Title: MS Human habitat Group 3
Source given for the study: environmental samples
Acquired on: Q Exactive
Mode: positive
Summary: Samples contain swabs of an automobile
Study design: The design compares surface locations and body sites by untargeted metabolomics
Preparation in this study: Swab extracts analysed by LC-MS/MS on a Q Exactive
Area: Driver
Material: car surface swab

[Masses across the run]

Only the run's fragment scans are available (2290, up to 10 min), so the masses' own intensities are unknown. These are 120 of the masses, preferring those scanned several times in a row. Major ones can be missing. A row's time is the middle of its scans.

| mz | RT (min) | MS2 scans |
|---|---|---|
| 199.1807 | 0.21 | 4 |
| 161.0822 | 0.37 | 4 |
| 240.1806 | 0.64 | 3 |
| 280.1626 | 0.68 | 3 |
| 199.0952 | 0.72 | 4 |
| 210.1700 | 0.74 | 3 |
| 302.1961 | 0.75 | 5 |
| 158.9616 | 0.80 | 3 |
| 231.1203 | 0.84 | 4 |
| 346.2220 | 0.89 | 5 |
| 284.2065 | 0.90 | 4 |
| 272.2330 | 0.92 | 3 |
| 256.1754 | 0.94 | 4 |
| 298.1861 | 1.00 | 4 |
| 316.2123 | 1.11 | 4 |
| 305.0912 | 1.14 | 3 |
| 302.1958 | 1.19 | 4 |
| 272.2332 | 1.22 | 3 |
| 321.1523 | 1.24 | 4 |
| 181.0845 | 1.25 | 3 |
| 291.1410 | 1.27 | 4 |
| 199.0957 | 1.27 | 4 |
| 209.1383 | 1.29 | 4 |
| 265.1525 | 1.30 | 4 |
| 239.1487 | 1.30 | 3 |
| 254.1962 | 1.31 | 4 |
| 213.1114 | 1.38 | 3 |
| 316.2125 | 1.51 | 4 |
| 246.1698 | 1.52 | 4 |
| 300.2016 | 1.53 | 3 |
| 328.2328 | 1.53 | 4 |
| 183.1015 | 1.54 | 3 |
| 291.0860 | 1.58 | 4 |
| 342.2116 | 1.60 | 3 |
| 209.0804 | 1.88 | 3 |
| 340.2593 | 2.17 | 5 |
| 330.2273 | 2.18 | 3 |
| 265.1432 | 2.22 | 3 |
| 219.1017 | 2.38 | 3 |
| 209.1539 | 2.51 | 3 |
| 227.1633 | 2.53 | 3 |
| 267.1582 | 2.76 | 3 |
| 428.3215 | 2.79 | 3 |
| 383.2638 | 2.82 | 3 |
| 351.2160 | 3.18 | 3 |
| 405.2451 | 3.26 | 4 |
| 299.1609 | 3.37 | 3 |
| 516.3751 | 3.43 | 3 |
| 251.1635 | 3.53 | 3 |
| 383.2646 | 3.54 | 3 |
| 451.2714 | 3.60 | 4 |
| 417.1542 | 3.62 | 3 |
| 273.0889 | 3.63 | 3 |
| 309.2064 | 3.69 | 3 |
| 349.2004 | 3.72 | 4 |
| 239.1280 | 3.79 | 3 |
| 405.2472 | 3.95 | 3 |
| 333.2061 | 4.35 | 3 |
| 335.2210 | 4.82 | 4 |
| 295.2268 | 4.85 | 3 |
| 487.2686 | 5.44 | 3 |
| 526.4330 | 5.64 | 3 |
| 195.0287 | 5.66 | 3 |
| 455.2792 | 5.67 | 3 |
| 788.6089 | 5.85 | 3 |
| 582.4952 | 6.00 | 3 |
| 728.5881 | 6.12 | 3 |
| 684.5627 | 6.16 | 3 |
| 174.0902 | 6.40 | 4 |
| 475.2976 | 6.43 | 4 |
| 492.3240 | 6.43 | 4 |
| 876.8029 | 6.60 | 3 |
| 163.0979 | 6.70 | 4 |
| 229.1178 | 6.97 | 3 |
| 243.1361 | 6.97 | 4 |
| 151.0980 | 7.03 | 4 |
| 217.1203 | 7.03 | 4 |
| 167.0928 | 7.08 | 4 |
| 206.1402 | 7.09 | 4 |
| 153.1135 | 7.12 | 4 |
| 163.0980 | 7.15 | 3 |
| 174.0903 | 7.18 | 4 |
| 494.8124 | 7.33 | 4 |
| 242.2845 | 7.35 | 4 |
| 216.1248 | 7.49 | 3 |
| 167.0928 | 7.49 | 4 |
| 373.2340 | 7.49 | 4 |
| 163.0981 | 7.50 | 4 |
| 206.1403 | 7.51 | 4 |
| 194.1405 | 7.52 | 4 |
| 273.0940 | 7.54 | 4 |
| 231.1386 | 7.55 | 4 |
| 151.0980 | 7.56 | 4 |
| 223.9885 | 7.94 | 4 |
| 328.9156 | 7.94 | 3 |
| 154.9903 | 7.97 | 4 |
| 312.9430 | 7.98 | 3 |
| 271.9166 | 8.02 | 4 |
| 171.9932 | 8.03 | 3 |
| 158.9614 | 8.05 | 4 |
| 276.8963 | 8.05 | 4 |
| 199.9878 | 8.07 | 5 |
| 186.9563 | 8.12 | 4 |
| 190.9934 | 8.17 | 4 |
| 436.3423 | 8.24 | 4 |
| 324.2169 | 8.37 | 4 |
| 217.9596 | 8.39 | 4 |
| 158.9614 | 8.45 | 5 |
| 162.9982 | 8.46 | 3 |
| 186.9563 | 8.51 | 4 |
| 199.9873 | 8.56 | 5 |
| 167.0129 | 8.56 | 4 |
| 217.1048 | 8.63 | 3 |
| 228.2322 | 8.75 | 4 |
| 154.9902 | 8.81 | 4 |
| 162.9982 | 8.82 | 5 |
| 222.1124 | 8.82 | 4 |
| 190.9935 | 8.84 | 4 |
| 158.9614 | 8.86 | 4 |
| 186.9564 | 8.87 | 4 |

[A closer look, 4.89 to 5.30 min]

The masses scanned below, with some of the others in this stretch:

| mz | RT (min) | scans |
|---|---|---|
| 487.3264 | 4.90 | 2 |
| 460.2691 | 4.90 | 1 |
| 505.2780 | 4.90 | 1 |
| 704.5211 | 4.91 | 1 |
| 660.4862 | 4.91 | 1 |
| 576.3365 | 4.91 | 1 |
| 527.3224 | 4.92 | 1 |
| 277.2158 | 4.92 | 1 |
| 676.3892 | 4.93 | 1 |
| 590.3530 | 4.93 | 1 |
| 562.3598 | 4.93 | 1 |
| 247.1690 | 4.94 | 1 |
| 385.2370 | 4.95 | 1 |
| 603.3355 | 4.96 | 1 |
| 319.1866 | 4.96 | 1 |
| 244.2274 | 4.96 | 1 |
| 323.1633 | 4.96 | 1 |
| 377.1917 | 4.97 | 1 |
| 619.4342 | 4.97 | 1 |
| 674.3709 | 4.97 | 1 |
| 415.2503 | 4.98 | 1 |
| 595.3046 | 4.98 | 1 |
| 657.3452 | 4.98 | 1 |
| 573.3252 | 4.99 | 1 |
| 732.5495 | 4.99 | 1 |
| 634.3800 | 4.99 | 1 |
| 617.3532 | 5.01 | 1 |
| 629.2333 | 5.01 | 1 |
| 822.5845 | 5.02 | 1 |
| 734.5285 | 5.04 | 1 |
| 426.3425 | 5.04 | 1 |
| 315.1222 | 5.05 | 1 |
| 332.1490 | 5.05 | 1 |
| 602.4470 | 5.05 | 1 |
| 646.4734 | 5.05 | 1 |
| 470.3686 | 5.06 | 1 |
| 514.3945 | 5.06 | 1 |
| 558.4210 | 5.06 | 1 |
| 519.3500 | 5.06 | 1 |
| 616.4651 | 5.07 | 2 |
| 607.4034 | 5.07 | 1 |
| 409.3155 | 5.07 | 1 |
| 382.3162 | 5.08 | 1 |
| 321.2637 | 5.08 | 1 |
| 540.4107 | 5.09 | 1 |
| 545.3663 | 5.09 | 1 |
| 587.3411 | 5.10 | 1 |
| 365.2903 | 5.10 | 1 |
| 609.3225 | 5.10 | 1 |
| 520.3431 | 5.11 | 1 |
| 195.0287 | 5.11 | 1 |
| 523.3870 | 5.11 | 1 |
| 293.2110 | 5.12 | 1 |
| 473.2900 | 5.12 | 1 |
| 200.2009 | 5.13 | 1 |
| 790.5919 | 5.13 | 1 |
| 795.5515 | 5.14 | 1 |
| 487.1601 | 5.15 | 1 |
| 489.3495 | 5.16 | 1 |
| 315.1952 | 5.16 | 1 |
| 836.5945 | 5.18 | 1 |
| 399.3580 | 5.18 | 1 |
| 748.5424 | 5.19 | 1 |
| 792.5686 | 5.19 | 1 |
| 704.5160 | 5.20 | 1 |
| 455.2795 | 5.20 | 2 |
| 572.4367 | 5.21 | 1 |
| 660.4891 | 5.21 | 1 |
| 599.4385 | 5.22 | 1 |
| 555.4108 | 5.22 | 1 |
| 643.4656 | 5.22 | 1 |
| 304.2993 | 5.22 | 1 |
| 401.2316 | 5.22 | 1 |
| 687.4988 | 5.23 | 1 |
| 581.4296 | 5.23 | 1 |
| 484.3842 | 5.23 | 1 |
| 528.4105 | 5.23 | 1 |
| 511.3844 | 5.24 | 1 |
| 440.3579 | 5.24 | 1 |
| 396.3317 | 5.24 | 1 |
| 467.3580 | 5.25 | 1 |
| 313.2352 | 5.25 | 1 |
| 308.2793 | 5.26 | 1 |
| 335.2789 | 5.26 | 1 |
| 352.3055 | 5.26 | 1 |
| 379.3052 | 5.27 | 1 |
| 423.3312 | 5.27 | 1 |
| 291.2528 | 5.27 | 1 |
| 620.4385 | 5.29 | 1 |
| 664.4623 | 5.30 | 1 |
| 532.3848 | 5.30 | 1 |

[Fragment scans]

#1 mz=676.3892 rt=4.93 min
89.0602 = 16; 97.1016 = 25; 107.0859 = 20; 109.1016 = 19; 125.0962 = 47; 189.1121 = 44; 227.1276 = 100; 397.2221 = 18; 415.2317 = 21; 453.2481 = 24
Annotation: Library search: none. Tentative formulas, best first: C33H58NO13+, score 0.58. Top candidate: [M+NH4]+ of C33H54O13. Under C33H58NO13+: fragments: 453.2481 C24H37O8+, 415.2317 C21H35O8+, 397.2221 C21H33O7+, 227.1276 C12H19O4+, 189.1121 C9H17O4+, 125.0962 C8H13O+, 109.1016 C8H13+, 107.0859 C8H11+, 97.1016 C7H13+, 89.0602 C4H9O2+.

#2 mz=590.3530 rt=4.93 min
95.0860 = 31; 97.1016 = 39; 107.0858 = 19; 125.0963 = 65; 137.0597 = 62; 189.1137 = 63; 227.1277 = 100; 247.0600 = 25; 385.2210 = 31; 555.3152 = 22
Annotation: Ion formula probably C29H52NO11+.
Peaks:
95.0860: C7H11+
97.1016: C7H13+
107.0858: C8H11+
125.0963: C8H13O+
137.0597: C8H9O2+
227.1277: C12H19O4+
247.0600: C13H11O5+
385.2210: C20H33O7+
555.3152: C29H47O10+ (loss of H2O + NH3)

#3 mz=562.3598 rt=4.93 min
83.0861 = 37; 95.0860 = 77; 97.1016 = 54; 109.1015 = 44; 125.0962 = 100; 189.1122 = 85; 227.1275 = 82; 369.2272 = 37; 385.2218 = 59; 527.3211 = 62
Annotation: Ion formula probably C28H52NO10+.
Peaks:
83.0861: C6H11+
95.0860: C7H11+
97.1016: C7H13+
109.1015: C8H13+
125.0962: C8H13O+
189.1122: C9H17O4+
227.1275: C12H19O4+
369.2272: C20H33O6+
385.2218: C20H33O7+
527.3211: C28H47O9+ (loss of H2O + NH3)

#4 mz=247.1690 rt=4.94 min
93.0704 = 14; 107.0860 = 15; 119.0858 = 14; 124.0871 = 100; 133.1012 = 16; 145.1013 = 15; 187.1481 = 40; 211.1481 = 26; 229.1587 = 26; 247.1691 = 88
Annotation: The ion is C16H23O2+.
Peaks:
93.0704: C7H9+
107.0860: C8H11+
119.0858: C9H11+
145.1013: C11H13+
187.1481: C14H19+ (loss of C2H4O2)
211.1481: C16H19+ (loss of 2 H2O)
229.1587: C16H21O+ (loss of H2O)
247.1691: precursor

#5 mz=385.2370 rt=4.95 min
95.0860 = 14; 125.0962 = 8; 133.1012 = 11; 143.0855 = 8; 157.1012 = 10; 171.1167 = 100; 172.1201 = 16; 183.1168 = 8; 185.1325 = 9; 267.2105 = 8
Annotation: Likely formula C24H32O4 ([M+H]+, ion C24H33O4+). Likely class: Prenol lipids.
Peaks:
95.0860: C7H11+
125.0962: C8H13O+
143.0855: C11H11+
157.1012: C12H13+
171.1167: C13H15+
183.1168: C14H15+
185.1325: C14H17+
267.2105: C20H27+
Candidates, with the chance of each:
Abiesadine i, CC(C)(O)c1ccc2c(c1)CCC1C(C)(COC(=O)CCC(=O)O)CCCC21C as [M+H-H2O]+: 0.09
C=C(C)c1ccc2c(c1)CCC1C(C)(COC(=O)CCC(=O)O)CCCC21C as [M+H]+ (in silico): 0.03
something else: 0.88

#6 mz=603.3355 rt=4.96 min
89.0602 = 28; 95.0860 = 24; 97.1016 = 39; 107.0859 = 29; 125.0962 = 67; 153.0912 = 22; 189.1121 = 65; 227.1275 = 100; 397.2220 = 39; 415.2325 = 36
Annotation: Ion formula probably C30H51O12+.
Peaks:
89.0602: C4H9O2+
95.0860: C7H11+
97.1016: C7H13+
107.0859: C8H11+
125.0962: C8H13O+
153.0912: C9H13O2+
189.1121: C9H17O4+
227.1275: C12H19O4+
397.2220: C21H33O7+
415.2325: C21H35O8+

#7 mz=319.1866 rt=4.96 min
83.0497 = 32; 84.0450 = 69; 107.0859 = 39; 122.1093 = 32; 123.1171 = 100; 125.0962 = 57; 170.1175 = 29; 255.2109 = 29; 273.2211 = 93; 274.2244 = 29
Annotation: Ion formula probably C14H27N2O6+. This ion alone may not settle the call.
Peaks:
83.0497: C5H7O+
84.0450: C4H6NO+
107.0859: C8H11+
123.1171: C9H15+
125.0962: C8H13O+
170.1175: C9H16NO2+

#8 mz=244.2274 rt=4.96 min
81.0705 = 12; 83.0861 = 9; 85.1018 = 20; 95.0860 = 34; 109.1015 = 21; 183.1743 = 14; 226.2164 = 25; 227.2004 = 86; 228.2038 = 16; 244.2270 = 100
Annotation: Tentatively N-lauroylethanolamine, CCCCCCCCCCCC(=O)NCCO or a related isomer (C14H29NO2, [M+H]+). Likely class: Organonitrogen compounds.
Peaks:
81.0705: C6H9+
83.0861: C6H11+
85.1018: C6H13+
95.0860: C7H11+
109.1015: C8H13+
183.1743: C12H23O+ (loss of C2H7NO)
226.2164: C14H28NO+ (loss of H2O)
227.2004: C14H27O2+ (loss of NH3)
244.2270: precursor

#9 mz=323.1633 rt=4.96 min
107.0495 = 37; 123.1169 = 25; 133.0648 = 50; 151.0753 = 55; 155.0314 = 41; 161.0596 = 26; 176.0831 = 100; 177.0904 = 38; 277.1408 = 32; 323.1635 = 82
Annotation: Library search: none. Tentative formulas, best first: C21H23O3+, score 0.70. Under C21H23O3+: fragments: 177.0904 C11H13O2+, 161.0596 C10H9O2+, 151.0753 C9H11O2+, 133.0648 C9H9O+, 123.1169 C9H15+, 107.0495 C7H7O+.

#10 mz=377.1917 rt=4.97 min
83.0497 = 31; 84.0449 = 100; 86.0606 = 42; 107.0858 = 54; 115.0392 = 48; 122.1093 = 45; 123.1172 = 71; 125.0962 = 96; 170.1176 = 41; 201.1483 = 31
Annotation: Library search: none. Tentative formulas, best first: C16H29N2O8+, score 0.53. Top candidate: [M+H]+ of C16H28N2O8. Under C16H29N2O8+: assigned product ions: 201.1483 C11H21O3+, 170.1176 C9H16NO2+, 125.0962 C8H13O+, 123.1172 C9H15+, 115.0392 C5H7O3+, 107.0858 C8H11+, 86.0606 C4H8NO+, 84.0449 C4H6NO+, 83.0497 C5H7O+.

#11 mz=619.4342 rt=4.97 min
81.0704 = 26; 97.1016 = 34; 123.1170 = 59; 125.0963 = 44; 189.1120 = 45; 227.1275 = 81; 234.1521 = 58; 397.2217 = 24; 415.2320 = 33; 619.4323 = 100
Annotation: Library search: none. No formula scored well. By mass alone: 125.0963 C8H13O+, 123.1170 C9H15+, 97.1016 C7H13+, 81.0704 C6H9+.

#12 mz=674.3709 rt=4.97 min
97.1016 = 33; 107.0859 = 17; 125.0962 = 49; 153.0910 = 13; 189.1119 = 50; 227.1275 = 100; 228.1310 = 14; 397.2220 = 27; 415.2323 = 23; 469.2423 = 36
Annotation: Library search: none. No formula scored well. By mass alone: 125.0962 C8H13O+, 107.0859 C8H11+, 97.1016 C7H13+.

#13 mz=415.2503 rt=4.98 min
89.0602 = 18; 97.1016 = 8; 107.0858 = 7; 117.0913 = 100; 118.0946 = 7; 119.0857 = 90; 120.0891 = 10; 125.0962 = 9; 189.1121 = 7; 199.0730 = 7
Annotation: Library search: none. No formula scored well. By mass alone: 125.0962 C8H13O+, 119.0857 C9H11+, 117.0913 C6H13O2+, 107.0858 C8H11+, 97.1016 C7H13+, 89.0602 C4H9O2+. Commonly read as 89.0602 (polyethylene glycol unit), though other structures fit.

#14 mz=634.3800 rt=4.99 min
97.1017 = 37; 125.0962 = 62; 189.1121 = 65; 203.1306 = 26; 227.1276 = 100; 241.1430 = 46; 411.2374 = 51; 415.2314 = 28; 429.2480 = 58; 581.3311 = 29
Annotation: The ion is C31H56NO12+.
Peaks:
97.1017: C7H13+
125.0962: C8H13O+
189.1121: C9H17O4+
203.1306: C13H17NO+•
227.1276: C12H19O4+
241.1430: C13H21O4+
411.2374: C22H35O7+
415.2314: C21H35O8+
429.2480: C22H37O8+
581.3311: C31H49O10+ (loss of 2 H2O + NH3)

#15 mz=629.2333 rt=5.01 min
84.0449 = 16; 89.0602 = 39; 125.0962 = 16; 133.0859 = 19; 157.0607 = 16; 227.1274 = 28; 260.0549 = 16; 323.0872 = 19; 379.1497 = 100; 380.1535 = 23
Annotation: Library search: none. Tentative formulas, best first: C31H37N2O12+, score 0.10. By mass alone: 157.0607 C6H9N2O3+, 125.0962 C8H13O+, 89.0602 C4H9O2+, 84.0449 C4H6NO+. Commonly read as 89.0602 (polyethylene glycol unit), 84.0449 (glutamate or glutamine fragment), though other structures fit.

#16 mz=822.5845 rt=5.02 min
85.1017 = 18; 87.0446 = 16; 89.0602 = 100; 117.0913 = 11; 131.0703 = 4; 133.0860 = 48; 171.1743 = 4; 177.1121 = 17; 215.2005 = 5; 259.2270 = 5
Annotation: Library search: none. No formula scored well. By mass alone: 117.0913 C6H13O2+, 89.0602 C4H9O2+, 87.0446 C4H7O2+, 85.1017 C6H13+. Commonly read as 89.0602 (polyethylene glycol unit), though other structures fit.

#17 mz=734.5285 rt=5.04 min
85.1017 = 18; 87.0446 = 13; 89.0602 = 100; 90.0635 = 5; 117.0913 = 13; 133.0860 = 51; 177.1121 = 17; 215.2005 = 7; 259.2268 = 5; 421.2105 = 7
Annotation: Likely formula C35H72O14 ([M+NH4]+, ion C35H76NO14+). Likely class: Organooxygen compounds.
Peaks:
85.1017: C6H13+
87.0446: C4H7O2+
89.0602: C4H9O2+
117.0913: C6H13O2+
177.1121: C8H17O4+
215.2005: C13H27O2+
259.2268: C15H31O3+
Candidates for C35H72O14 [M+NH4]+, with the chance of each:
CCCCCCCCCOCCOCCOCCOCCOCCOCCOCCOCCOCCOCCOCCOCCOCCO: 0.48
something else: 0.52

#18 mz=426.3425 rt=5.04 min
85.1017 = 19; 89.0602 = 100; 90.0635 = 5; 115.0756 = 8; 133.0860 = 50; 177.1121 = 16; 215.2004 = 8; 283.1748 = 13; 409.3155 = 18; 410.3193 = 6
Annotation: Likely formula C21H44O7 ([M+NH4]+, ion C21H48NO7+). Likely class: Organooxygen compounds.
Peaks:
85.1017: C6H13+
89.0602: C4H9O2+
115.0756: C6H11O2+
177.1121: C8H17O4+
215.2004: C13H27O2+
283.1748: C12H27O7+
409.3155: C21H45O7+ (loss of NH3)
Candidates for C21H44O7 [M+NH4]+, with the chance of each:
CCCCCCCCCOCCOCCOCCOCCOCCOCCO: 0.49
something else: 0.51

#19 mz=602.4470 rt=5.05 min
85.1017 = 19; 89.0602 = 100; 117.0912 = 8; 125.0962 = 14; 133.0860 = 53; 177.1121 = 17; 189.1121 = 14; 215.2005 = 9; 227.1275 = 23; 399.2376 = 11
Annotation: Likely formula C29H60O11 ([M+NH4]+, ion C29H64NO11+). Likely class: Organooxygen compounds.
Peaks:
85.1017: C6H13+
89.0602: C4H9O2+
117.0912: C6H13O2+
125.0962: C8H13O+
177.1121: C8H17O4+
189.1121: C9H17O4+
215.2005: C13H27O2+
227.1275: C12H19O4+
Candidates for C29H60O11 [M+NH4]+, with the chance of each:
CCCCCCCCCOCCOCCOCCOCCOCCOCCOCCOCCOCCOCCO: 0.49
something else: 0.51

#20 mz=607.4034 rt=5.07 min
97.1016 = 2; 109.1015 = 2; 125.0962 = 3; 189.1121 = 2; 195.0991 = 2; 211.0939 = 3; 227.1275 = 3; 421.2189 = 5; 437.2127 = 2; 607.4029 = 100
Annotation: Comes out with scan 19, and together they fit one molecule, C29H60O11, as [M+NH4]+ there and [M+Na]+ here. So this ion is probably C29H60NaO11+.
Peaks:
97.1016: C7H13+
109.1015: C8H13+
125.0962: C8H13O+
189.1121: C9H17O4+
227.1275: C12H19O4+
607.4029: precursor

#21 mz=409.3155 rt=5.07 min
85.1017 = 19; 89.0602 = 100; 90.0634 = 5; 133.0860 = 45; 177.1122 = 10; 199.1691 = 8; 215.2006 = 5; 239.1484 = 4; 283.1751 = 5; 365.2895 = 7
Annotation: Elutes with scan 18, and together they fit one molecule, C21H44O7, as [M+NH4]+ there and [M+H]+ here. So this ion is probably C21H45O7+.
Peaks:
85.1017: C6H13+
89.0602: C4H9O2+
177.1122: C8H17O4+
199.1691: C12H23O2+
215.2006: C13H27O2+
239.1484: C10H23O6+
283.1751: C12H27O7+
365.2895: C19H41O6+ (loss of C2H4O)
Candidates for C21H44O7 [M+H]+, with the chance of each:
CCCCCCCCCOCCOCCOCCOCCOCCOCCO: 0.49
something else: 0.51

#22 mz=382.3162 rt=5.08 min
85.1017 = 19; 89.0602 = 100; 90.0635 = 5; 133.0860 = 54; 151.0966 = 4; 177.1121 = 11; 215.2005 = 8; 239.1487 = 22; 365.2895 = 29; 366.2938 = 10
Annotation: Likely formula C19H40O6 ([M+NH4]+, ion C19H44NO6+). Likely class: Organooxygen compounds.
Peaks:
85.1017: C6H13+
89.0602: C4H9O2+
151.0966: C6H15O4+
177.1121: C8H17O4+
239.1487: C10H23O6+
365.2895: C19H41O6+ (loss of NH3)

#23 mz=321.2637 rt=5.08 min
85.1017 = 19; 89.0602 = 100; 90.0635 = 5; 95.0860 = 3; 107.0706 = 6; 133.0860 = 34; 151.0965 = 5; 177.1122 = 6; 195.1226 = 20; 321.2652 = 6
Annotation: Likely formula C17H36O5 ([M+H]+, ion C17H37O5+). Likely class: Organooxygen compounds.
Peaks:
85.1017: C6H13+
107.0706: C4H11O3+
151.0965: C6H15O4+
195.1226: C8H19O5+
321.2652: precursor
Candidates for C17H36O5 [M+H]+, with the chance of each:
2-[2-[2-(2-nonoxyethoxy)ethoxy]ethoxy]ethanol, CCCCCCCCCOCCOCCOCCOCCO: 0.49
2-[2-[2-[2-(7-methyloctoxy)ethoxy]ethoxy]ethoxy]ethanol, CC(C)CCCCCCOCCOCCOCCOCCO: 0.04
2-[2-[2-[2-(2-methyloctoxy)ethoxy]ethoxy]ethoxy]ethanol, CCCCCCC(C)COCCOCCOCCOCCO: 0.04
2-[2-[2-[2-(3-methyloctoxy)ethoxy]ethoxy]ethoxy]ethanol, CCCCCC(C)CCOCCOCCOCCOCCO: 0.04
2-[2-[2-[2-(6-methyloctoxy)ethoxy]ethoxy]ethoxy]ethanol, CCC(C)CCCCCOCCOCCOCCOCCO: 0.03
something else: 0.36

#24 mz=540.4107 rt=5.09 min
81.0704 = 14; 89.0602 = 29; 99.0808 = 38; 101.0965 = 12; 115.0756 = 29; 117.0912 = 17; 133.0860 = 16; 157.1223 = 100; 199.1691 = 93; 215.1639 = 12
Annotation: The ion is C27H58NO9+. This ion alone may not settle the call.
Peaks:
81.0704: C6H9+
89.0602: C4H9O2+
99.0808: C6H11O+
101.0965: C6H13O+
115.0756: C6H11O2+
117.0912: C6H13O2+
157.1223: C9H17O2+
199.1691: C12H23O2+
215.1639: C12H23O3+

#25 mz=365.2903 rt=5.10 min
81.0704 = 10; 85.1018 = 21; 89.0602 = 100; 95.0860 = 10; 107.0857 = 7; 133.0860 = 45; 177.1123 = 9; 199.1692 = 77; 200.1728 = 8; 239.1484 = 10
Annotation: Appears at about the same time as scan 22, and the two masses fit one molecule, C19H40O6, as [M+NH4]+ there and [M+H]+ here. The ion is then C19H41O6+.
Peaks:
81.0704: C6H9+
85.1018: C6H13+
89.0602: C4H9O2+
95.0860: C7H11+
107.0857: C8H11+
177.1123: C8H17O4+
199.1692: C12H23O2+
239.1484: C10H23O6+
Candidates for C19H40O6 [M+H]+, with the chance of each:
3,6,9,12,15-Pentaoxatetracosan-1-ol, CCCCCCCCCOCCOCCOCCOCCOCCO: 0.37
CCCCCC(C)CCOCCOCCOCCOCCOCCO: 0.06
something else: 0.57

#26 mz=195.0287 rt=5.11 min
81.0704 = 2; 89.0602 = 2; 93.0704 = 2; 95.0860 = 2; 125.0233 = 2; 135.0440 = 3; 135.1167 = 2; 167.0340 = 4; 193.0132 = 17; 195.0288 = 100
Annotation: The ion is C9H7O5+.

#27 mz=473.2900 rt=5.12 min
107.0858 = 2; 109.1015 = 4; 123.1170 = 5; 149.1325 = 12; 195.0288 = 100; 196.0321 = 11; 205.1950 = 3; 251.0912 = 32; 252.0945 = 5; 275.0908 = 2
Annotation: The ion is C28H41O6+. Likely class: Prenol lipids.
Peaks:
123.1170: C9H15+
149.1325: C11H17+
195.0288: C9H7O5+
251.0912: C13H15O5+

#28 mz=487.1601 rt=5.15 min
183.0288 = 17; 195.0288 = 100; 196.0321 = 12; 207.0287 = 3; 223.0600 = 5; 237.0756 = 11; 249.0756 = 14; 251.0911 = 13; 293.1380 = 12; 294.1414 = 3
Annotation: Ion formula probably C25H27O10+.
Peaks:
183.0288: C8H7O5+
195.0288: C9H7O5+
223.0600: C11H11O5+
237.0756: C12H13O5+
249.0756: C13H13O5+
251.0911: C13H15O5+
293.1380: C16H21O5+

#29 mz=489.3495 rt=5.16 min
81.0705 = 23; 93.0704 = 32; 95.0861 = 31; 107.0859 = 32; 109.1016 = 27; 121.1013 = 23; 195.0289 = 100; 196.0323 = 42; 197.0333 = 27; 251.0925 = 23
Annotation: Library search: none. No formula scored well. By mass alone: 121.1013 C9H13+, 109.1016 C8H13+, 107.0859 C8H11+, 95.0861 C7H11+, 93.0704 C7H9+, 81.0705 C6H9+.

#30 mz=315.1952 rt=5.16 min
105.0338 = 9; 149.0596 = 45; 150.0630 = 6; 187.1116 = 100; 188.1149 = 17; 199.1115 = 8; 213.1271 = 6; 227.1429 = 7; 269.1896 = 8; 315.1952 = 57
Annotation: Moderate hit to 1,4a-dimethyl-9-oxo-7-propan-2-yl-3,4,10,10a-tetrahydro-2H-phenanthrene-1-carboxylic acid, CC(C)c1ccc2c(c1)C(=O)CC1C(C)(C(=O)O)CCCC21C; C20H26O3 as [M+H]+. The formula is firmer than the structure. Belongs to Lipids and lipid-like molecules / Prenol lipids.
Peaks:
187.1116: C13H15O+
199.1115: C14H15O+
213.1271: C15H17O+
227.1429: C16H19O+ (loss of C4H8O2)
269.1896: C19H25O+ (loss of CH2O2)
315.1952: precursor

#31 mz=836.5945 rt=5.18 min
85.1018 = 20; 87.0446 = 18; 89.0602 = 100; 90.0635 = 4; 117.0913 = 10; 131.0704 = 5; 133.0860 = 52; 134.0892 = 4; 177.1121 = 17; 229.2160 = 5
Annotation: Likely formula C40H82O16 ([M+NH4]+, ion C40H86NO16+). Likely class: Organooxygen compounds.
Peaks:
85.1018: C6H13+
87.0446: C4H7O2+
89.0602: C4H9O2+
117.0913: C6H13O2+
131.0704: C6H11O3+
177.1121: C8H17O4+
229.2160: C14H29O2+
Candidates for C40H82O16 [M+NH4]+, with the chance of each:
CCCCCCCCCCOCCOCCOCCOCCOCCOCCOCCOCCOCCOCCOCCOCCOCCOCCOCCO: 0.43
something else: 0.57

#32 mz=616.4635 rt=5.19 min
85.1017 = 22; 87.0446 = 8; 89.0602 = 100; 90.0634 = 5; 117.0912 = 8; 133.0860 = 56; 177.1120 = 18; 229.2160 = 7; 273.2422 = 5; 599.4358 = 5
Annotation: Level 3: related to the [M+NH4]+ ion of Polidocanol, CCCCCCCCCCCCOCCOCCOCCOCCOCCOCCOCCOCCOCCO, with +O (+15.9949 Da). Likely C30H62O11, observed as [M+NH4]+. Probably an extra oxygen (hydroxylated or oxidized form); the site is not known. The link is tentative.
Peaks:
85.1017: C6H13+
87.0446: C4H7O2+
89.0602: C4H9O2+
117.0912: C6H13O2+
177.1120: C8H17O4+
229.2160: C14H29O2+
273.2422: C16H33O3+
599.4358: C30H63O11+ (loss of NH3)

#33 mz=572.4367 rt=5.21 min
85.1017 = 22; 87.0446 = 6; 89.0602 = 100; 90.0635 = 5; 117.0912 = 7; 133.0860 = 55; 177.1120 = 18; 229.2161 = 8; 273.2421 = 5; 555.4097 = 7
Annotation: Tentatively CCCCCCCCCCOCCOCCOCCOCCOCCOCCOCCOCCOCCO or a related isomer (C28H58O10, [M+NH4]+). Likely class: Organooxygen compounds.
Peaks:
85.1017: C6H13+
87.0446: C4H7O2+
89.0602: C4H9O2+
117.0912: C6H13O2+
177.1120: C8H17O4+
229.2161: C14H29O2+
273.2421: C16H33O3+
555.4097: C28H59O10+ (loss of NH3)

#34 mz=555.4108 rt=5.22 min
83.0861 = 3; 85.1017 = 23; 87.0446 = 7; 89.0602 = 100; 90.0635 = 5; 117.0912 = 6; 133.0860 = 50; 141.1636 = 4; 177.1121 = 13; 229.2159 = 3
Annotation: Appears at about the same time as scan 33, and together they fit one molecule, C28H58O10, as [M+NH4]+ there and [M+H]+ here. So this ion is probably C28H59O10+.
Peaks:
85.1017: C6H13+
87.0446: C4H7O2+
89.0602: C4H9O2+
117.0912: C6H13O2+
177.1121: C8H17O4+

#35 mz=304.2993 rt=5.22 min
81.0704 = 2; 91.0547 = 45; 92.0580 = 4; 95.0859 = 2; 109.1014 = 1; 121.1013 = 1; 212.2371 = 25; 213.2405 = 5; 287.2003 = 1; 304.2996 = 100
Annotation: Benzododecinium, CCCCCCCCCCCC[N+](C)(C)Cc1ccccc1 or a close isomer (C21H38N, [M]+). Likely class: Benzene and substituted derivatives.
Peaks:
91.0547: C7H7+
95.0859: C7H11+
212.2371: C14H30N+ (loss of C7H8)
304.2996: precursor

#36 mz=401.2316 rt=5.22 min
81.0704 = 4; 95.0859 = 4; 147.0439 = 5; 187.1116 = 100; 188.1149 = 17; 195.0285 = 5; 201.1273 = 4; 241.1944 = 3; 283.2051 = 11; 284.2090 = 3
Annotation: Likely formula C24H32O5 ([M+H]+, ion C24H33O5+). Likely class: Prenol lipids.
Peaks:
81.0704: C6H9+
147.0439: C9H7O2+
187.1116: C13H15O+
195.0285: C9H7O5+
201.1273: C14H17O+
283.2051: C20H27O+
Candidates for C24H32O5 [M+H]+, with the chance of each:
Abiesadine q, CC(C)c1ccc2c(c1)C(=O)CC1C(C)(COC(=O)CCC(=O)O)CCCC21C: 0.44
COC(=O)CC(=O)OCC1(C)CCCC2(C)c3ccc(C(C)C)cc3C(=O)CC12 (in silico): 0.04
something else: 0.52

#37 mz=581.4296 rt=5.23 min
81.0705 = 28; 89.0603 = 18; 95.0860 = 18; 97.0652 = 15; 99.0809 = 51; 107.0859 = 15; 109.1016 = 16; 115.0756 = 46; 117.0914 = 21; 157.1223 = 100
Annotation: Likely formula C30H60O10 ([M+H]+, ion C30H61O10+).
Peaks:
81.0705: C6H9+
89.0603: C4H9O2+
95.0860: C7H11+
97.0652: C6H9O+
99.0809: C6H11O+
107.0859: C8H11+
109.1016: C8H13+
115.0756: C6H11O2+
117.0914: C6H13O2+
157.1223: C9H17O2+
Candidates for C30H60O10 [M+H]+, with the chance of each:
C=CCOCC(C)OCC(C)OCC(C)OCC(C)OCC(C)OCC(C)OCC(C)OCC(C)OCC(C)O (in silico): 0.06
1,5,9,13,17,21,25,29,33,37-decaoxacyclotetracontane, C1COCCCOCCCOCCCOCCCOCCCOCCCOCCCOCCCOCCCOC1: 0.05
something else: 0.89

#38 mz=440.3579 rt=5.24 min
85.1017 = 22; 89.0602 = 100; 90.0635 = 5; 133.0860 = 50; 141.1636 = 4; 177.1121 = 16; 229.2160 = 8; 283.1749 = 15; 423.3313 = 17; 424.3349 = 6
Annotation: Likely formula C22H46O7 ([M+NH4]+, ion C22H50NO7+). Likely class: Organooxygen compounds.
Peaks:
85.1017: C6H13+
89.0602: C4H9O2+
177.1121: C8H17O4+
229.2160: C14H29O2+
283.1749: C12H27O7+
423.3313: C22H47O7+ (loss of NH3)
Candidates for C22H46O7 [M+NH4]+, with the chance of each:
CCCCCCCCCCOCCOCCOCCOCCOCCOCCO: 0.45
CC(C)CCCCCCCOCCOCCOCCOCCOCCOCCO: 0.06
something else: 0.49

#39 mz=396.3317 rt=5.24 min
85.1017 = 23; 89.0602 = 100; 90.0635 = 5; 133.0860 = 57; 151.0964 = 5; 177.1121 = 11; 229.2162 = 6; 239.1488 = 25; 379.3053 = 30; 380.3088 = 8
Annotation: Tentatively 2-[2-[2-[2-(2-decoxyethoxy)ethoxy]ethoxy]ethoxy]ethanol, CCCCCCCCCCOCCOCCOCCOCCOCCO or a related isomer (C20H42O6, [M+NH4]+). Likely class: Organooxygen compounds.
Peaks:
85.1017: C6H13+
89.0602: C4H9O2+
151.0964: C6H15O4+
177.1121: C8H17O4+
239.1488: C10H23O6+
379.3053: C20H43O6+ (loss of NH3)

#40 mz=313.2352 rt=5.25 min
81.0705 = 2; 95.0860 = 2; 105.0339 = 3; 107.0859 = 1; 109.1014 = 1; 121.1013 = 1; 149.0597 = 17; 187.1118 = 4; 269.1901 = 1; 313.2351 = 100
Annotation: The ion is C16H34NaO4+. This ion alone may not settle the call.

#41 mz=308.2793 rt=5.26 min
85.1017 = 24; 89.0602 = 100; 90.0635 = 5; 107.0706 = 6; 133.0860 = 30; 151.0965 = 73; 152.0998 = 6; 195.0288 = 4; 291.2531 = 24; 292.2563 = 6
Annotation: Tentatively 2-[2-(2-decoxyethoxy)ethoxy]ethanol, CCCCCCCCCCOCCOCCOCCO or a related isomer (C16H34O4, [M+NH4]+). Likely class: Organooxygen compounds.
Peaks:
85.1017: C6H13+
107.0706: C4H11O3+
151.0965: C6H15O4+
291.2531: C16H35O4+ (loss of NH3)

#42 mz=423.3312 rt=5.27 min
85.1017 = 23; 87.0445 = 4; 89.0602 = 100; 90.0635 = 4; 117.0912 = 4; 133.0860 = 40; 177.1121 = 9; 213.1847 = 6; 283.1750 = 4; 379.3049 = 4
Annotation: Elutes with scan 38, and together they fit one molecule, C22H46O7, as [M+NH4]+ there and [M+H]+ here. Tentatively CCCCCCCCCCOCCOCCOCCOCCOCCOCCO or a related isomer (C22H46O7, [M+H]+). Likely class: Organooxygen compounds.
Peaks:
85.1017: C6H13+
89.0602: C4H9O2+
117.0912: C6H13O2+
177.1121: C8H17O4+
213.1847: C13H25O2+
283.1750: C12H27O7+
379.3049: C20H43O6+ (loss of C2H4O)

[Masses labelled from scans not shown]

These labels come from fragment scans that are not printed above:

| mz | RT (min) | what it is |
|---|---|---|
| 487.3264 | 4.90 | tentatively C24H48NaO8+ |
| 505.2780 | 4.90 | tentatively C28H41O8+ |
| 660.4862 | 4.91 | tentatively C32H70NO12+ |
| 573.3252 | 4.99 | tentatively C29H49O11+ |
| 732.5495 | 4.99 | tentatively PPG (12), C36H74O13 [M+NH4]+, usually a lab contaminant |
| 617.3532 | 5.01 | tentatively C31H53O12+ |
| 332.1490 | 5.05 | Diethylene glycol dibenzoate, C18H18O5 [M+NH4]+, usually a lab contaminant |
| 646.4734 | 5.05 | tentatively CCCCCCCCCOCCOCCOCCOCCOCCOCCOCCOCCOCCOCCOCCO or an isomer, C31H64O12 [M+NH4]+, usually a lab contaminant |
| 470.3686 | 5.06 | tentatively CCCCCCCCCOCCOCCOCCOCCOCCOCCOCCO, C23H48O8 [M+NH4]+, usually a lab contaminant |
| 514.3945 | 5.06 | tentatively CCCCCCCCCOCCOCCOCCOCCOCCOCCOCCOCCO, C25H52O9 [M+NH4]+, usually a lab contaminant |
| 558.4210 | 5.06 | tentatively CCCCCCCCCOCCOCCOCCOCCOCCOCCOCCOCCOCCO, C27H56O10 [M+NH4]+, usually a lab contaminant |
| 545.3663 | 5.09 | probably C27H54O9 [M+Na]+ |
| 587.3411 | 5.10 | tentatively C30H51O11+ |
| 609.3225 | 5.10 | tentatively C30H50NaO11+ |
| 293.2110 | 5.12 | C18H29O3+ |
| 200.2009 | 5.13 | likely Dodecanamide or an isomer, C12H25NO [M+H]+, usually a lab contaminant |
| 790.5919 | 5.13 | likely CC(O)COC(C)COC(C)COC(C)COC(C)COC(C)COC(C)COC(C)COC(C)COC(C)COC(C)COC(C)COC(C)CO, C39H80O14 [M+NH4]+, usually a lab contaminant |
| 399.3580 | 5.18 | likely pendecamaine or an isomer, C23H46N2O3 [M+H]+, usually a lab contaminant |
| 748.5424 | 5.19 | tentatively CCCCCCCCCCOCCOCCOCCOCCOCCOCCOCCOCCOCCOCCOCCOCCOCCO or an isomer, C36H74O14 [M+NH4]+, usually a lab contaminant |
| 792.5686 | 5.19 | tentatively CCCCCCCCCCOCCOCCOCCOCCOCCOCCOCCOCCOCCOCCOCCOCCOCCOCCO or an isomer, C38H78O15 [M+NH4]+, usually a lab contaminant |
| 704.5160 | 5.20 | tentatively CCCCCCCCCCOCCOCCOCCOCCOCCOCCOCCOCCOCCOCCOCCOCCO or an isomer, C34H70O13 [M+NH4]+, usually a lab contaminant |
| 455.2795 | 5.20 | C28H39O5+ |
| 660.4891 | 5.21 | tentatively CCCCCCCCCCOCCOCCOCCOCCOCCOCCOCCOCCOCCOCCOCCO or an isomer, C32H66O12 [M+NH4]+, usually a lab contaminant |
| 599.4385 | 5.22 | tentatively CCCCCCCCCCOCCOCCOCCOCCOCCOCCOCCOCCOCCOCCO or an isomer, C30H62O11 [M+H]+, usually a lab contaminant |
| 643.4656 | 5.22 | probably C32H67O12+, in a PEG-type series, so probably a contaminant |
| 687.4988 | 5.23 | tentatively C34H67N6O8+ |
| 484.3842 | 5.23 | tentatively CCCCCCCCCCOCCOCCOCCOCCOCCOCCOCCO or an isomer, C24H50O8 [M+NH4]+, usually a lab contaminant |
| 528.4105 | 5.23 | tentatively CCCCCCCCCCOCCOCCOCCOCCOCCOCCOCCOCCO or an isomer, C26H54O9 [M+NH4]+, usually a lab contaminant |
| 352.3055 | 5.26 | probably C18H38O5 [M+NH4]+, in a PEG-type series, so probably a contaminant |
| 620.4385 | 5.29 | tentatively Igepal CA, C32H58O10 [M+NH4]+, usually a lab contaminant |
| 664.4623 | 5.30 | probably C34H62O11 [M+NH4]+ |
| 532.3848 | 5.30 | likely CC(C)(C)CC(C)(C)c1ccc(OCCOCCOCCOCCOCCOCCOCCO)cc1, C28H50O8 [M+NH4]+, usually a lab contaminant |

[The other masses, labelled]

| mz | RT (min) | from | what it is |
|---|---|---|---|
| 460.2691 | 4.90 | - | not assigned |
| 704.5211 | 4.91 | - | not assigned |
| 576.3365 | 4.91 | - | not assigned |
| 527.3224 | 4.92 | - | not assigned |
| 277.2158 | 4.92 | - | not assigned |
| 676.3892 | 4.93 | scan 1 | not assigned |
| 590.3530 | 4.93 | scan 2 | tentatively C29H52NO11+ |
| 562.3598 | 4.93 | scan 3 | tentatively C28H52NO10+ |
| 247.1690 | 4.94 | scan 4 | C16H23O2+ |
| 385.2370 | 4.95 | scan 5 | probably C24H32O4 [M+H]+ |
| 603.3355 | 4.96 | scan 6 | tentatively C30H51O12+ |
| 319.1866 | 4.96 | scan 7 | tentatively C14H27N2O6+ |
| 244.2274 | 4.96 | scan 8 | tentatively N-lauroylethanolamine or an isomer, C14H29NO2 [M+H]+ |
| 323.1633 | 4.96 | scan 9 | not assigned |
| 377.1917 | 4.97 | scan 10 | not assigned |
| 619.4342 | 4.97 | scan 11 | not assigned |
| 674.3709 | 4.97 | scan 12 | not assigned |
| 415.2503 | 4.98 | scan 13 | not assigned |
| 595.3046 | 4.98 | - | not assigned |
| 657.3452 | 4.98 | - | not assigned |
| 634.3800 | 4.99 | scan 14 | C31H56NO12+ |
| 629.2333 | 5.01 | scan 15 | not assigned |
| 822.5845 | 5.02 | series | probably an ethoxylated polymer, one of a series with steps of C2H4O |
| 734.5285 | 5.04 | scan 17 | probably C35H72O14 [M+NH4]+, in a PEG-type series, so probably a contaminant |
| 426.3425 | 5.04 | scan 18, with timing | probably [M+NH4]+ of the molecule that gives 409.3155 (C21H44O7) |
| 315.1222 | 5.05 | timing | probably [M+H]+ of the molecule that gives 332.1490 (Diethylene glycol dibenzoate), usually a lab contaminant |
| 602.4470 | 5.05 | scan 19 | probably C29H60O11 [M+NH4]+, in a PEG-type series, so probably a contaminant |
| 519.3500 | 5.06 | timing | probably [M+Na]+ of the molecule that gives 514.3945 (tentatively CCCCCCCCCOCCOCCOCCOCCOCCOCCOCCOCCO), usually a lab contaminant |
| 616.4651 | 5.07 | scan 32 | probably C30H62O11 [M+NH4]+, in a PEG-type series, so probably a contaminant |
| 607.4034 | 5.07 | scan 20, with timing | probably [M+Na]+ of the molecule that gives 602.4470 (C29H60O11), in a PEG-type series, so probably a contaminant |
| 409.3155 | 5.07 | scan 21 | probably C21H44O7 [M+H]+ |
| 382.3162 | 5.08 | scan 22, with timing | probably [M+NH4]+ of the molecule that gives 365.2903 (C19H40O6) |
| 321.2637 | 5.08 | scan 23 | probably C17H36O5 [M+H]+ |
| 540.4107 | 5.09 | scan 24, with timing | probably [M+NH4]+ of the molecule that gives 545.3663 (C27H54O9) |
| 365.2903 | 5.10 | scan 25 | probably C19H40O6 [M+H]+ |
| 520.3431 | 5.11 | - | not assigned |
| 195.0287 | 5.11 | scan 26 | probably C9H7O5+ |
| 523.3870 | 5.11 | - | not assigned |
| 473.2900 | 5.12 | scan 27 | C28H41O6+ |
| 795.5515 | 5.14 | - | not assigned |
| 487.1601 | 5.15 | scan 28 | tentatively C25H27O10+ |
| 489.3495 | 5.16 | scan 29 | not assigned |
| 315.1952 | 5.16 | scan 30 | tentatively 1,4a-dimethyl-9-oxo-7-propan-2-yl-3,4,10,10a-tetrahydro-2H-phenanthrene-1-carboxylic acid or an isomer, C20H26O3 [M+H]+ |
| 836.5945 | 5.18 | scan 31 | probably C40H82O16 [M+NH4]+, in a PEG-type series, so probably a contaminant |
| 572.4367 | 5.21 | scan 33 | tentatively CCCCCCCCCCOCCOCCOCCOCCOCCOCCOCCOCCOCCO or an isomer, C28H58O10 [M+NH4]+, usually a lab contaminant |
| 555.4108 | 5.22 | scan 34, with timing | probably [M+H]+ of the molecule that gives 572.4367 (tentatively CCCCCCCCCCOCCOCCOCCOCCOCCOCCOCCOCCOCCO or an isomer), usually a lab contaminant |
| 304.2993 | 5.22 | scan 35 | Benzododecinium or an isomer, C21H38N [M]+, usually a lab contaminant |
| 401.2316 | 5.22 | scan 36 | probably C24H32O5 [M+H]+ |
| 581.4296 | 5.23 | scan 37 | probably C30H60O10 [M+H]+ |
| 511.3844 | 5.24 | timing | probably [M+H]+ of the molecule that gives 528.4105 (tentatively CCCCCCCCCCOCCOCCOCCOCCOCCOCCOCCOCCO or an isomer), usually a lab contaminant |
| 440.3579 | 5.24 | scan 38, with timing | probably [M+NH4]+ of the molecule that gives 423.3312 (tentatively CCCCCCCCCCOCCOCCOCCOCCOCCOCCO or an isomer), usually a lab contaminant |
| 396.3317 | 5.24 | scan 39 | tentatively 2-[2-[2-[2-(2-decoxyethoxy)ethoxy]ethoxy]ethoxy]ethanol or an isomer, C20H42O6 [M+NH4]+, usually a lab contaminant |
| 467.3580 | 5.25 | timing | probably [M+H]+ of the molecule that gives 484.3842 (tentatively CCCCCCCCCCOCCOCCOCCOCCOCCOCCOCCO or an isomer), usually a lab contaminant |
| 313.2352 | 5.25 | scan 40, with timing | probably [M+Na]+ of the molecule that gives 308.2793 (tentatively 2-[2-(2-decoxyethoxy)ethoxy]ethanol or an isomer), usually a lab contaminant |
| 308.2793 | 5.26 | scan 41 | tentatively 2-[2-(2-decoxyethoxy)ethoxy]ethanol or an isomer, C16H34O4 [M+NH4]+, usually a lab contaminant |
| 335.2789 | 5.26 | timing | probably [M+H]+ of the molecule that gives 352.3055 (C18H38O5), in a PEG-type series, so probably a contaminant |
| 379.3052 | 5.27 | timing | probably [M+H]+ of the molecule that gives 396.3317 (C20H42O6), usually a lab contaminant |
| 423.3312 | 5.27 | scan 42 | tentatively CCCCCCCCCCOCCOCCOCCOCCOCCOCCO or an isomer, C22H46O7 [M+H]+, usually a lab contaminant |
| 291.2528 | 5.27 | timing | probably [M+H]+ of the molecule that gives 308.2793 (tentatively 2-[2-(2-decoxyethoxy)ethoxy]ethanol or an isomer), usually a lab contaminant |

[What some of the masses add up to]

- At 5.05 min, 2 masses probably come from one molecule, Diethylene glycol dibenzoate (C18H18O5), usually a lab contaminant: 332.1490 [M+NH4]+ and 315.1222 [M+H]+.
- At 5.05 min, 2 masses probably come from one molecule, C29H60O11, in a PEG-type series, so probably a contaminant: 602.4470 [M+NH4]+ and 607.4034 [M+Na]+.
- At 5.06 min, 2 masses probably come from one molecule, tentatively CCCCCCCCCOCCOCCOCCOCCOCCOCCOCCOCCO (C25H52O9), usually a lab contaminant: 514.3945 [M+NH4]+ and 519.3500 [M+Na]+.
- At 5.07 min, 2 masses probably come from one molecule, C21H44O7: 409.3155 [M+H]+ and 426.3425 [M+NH4]+.
- At 5.09 min, 2 masses probably come from one molecule, C27H54O9: 545.3663 [M+Na]+ and 540.4107 [M+NH4]+.
- At 5.10 min, 2 masses probably come from one molecule, C19H40O6: 365.2903 [M+H]+ and 382.3162 [M+NH4]+.
- At 5.21 min, 2 masses probably come from one molecule, tentatively CCCCCCCCCCOCCOCCOCCOCCOCCOCCOCCOCCOCCO or an isomer (C28H58O10), usually a lab contaminant: 572.4367 [M+NH4]+ and 555.4108 [M+H]+.
- At 5.23 min, 2 masses probably come from one molecule, tentatively CCCCCCCCCCOCCOCCOCCOCCOCCOCCOCCO or an isomer (C24H50O8), usually a lab contaminant: 484.3842 [M+NH4]+ and 467.3580 [M+H]+.
- At 5.23 min, 2 masses probably come from one molecule, tentatively CCCCCCCCCCOCCOCCOCCOCCOCCOCCOCCOCCO or an isomer (C26H54O9), usually a lab contaminant: 528.4105 [M+NH4]+ and 511.3844 [M+H]+.
- At 5.24 min, 2 masses probably come from one molecule, tentatively 2-[2-[2-[2-(2-decoxyethoxy)ethoxy]ethoxy]ethoxy]ethanol or an isomer (C20H42O6), usually a lab contaminant: 396.3317 [M+NH4]+ and 379.3052 [M+H]+.
- At 5.26 min, 3 masses probably come from one molecule, tentatively 2-[2-(2-decoxyethoxy)ethoxy]ethanol or an isomer (C16H34O4), usually a lab contaminant: 308.2793 [M+NH4]+, 291.2528 [M+H]+ and 313.2352 [M+Na]+.
- At 5.26 min, 2 masses probably come from one molecule, C18H38O5, in a PEG-type series, so probably a contaminant: 352.3055 [M+NH4]+ and 335.2789 [M+H]+.
- At 5.27 min, 2 masses probably come from one molecule, tentatively CCCCCCCCCCOCCOCCOCCOCCOCCOCCO or an isomer (C22H46O7), usually a lab contaminant: 423.3312 [M+H]+ and 440.3579 [M+NH4]+.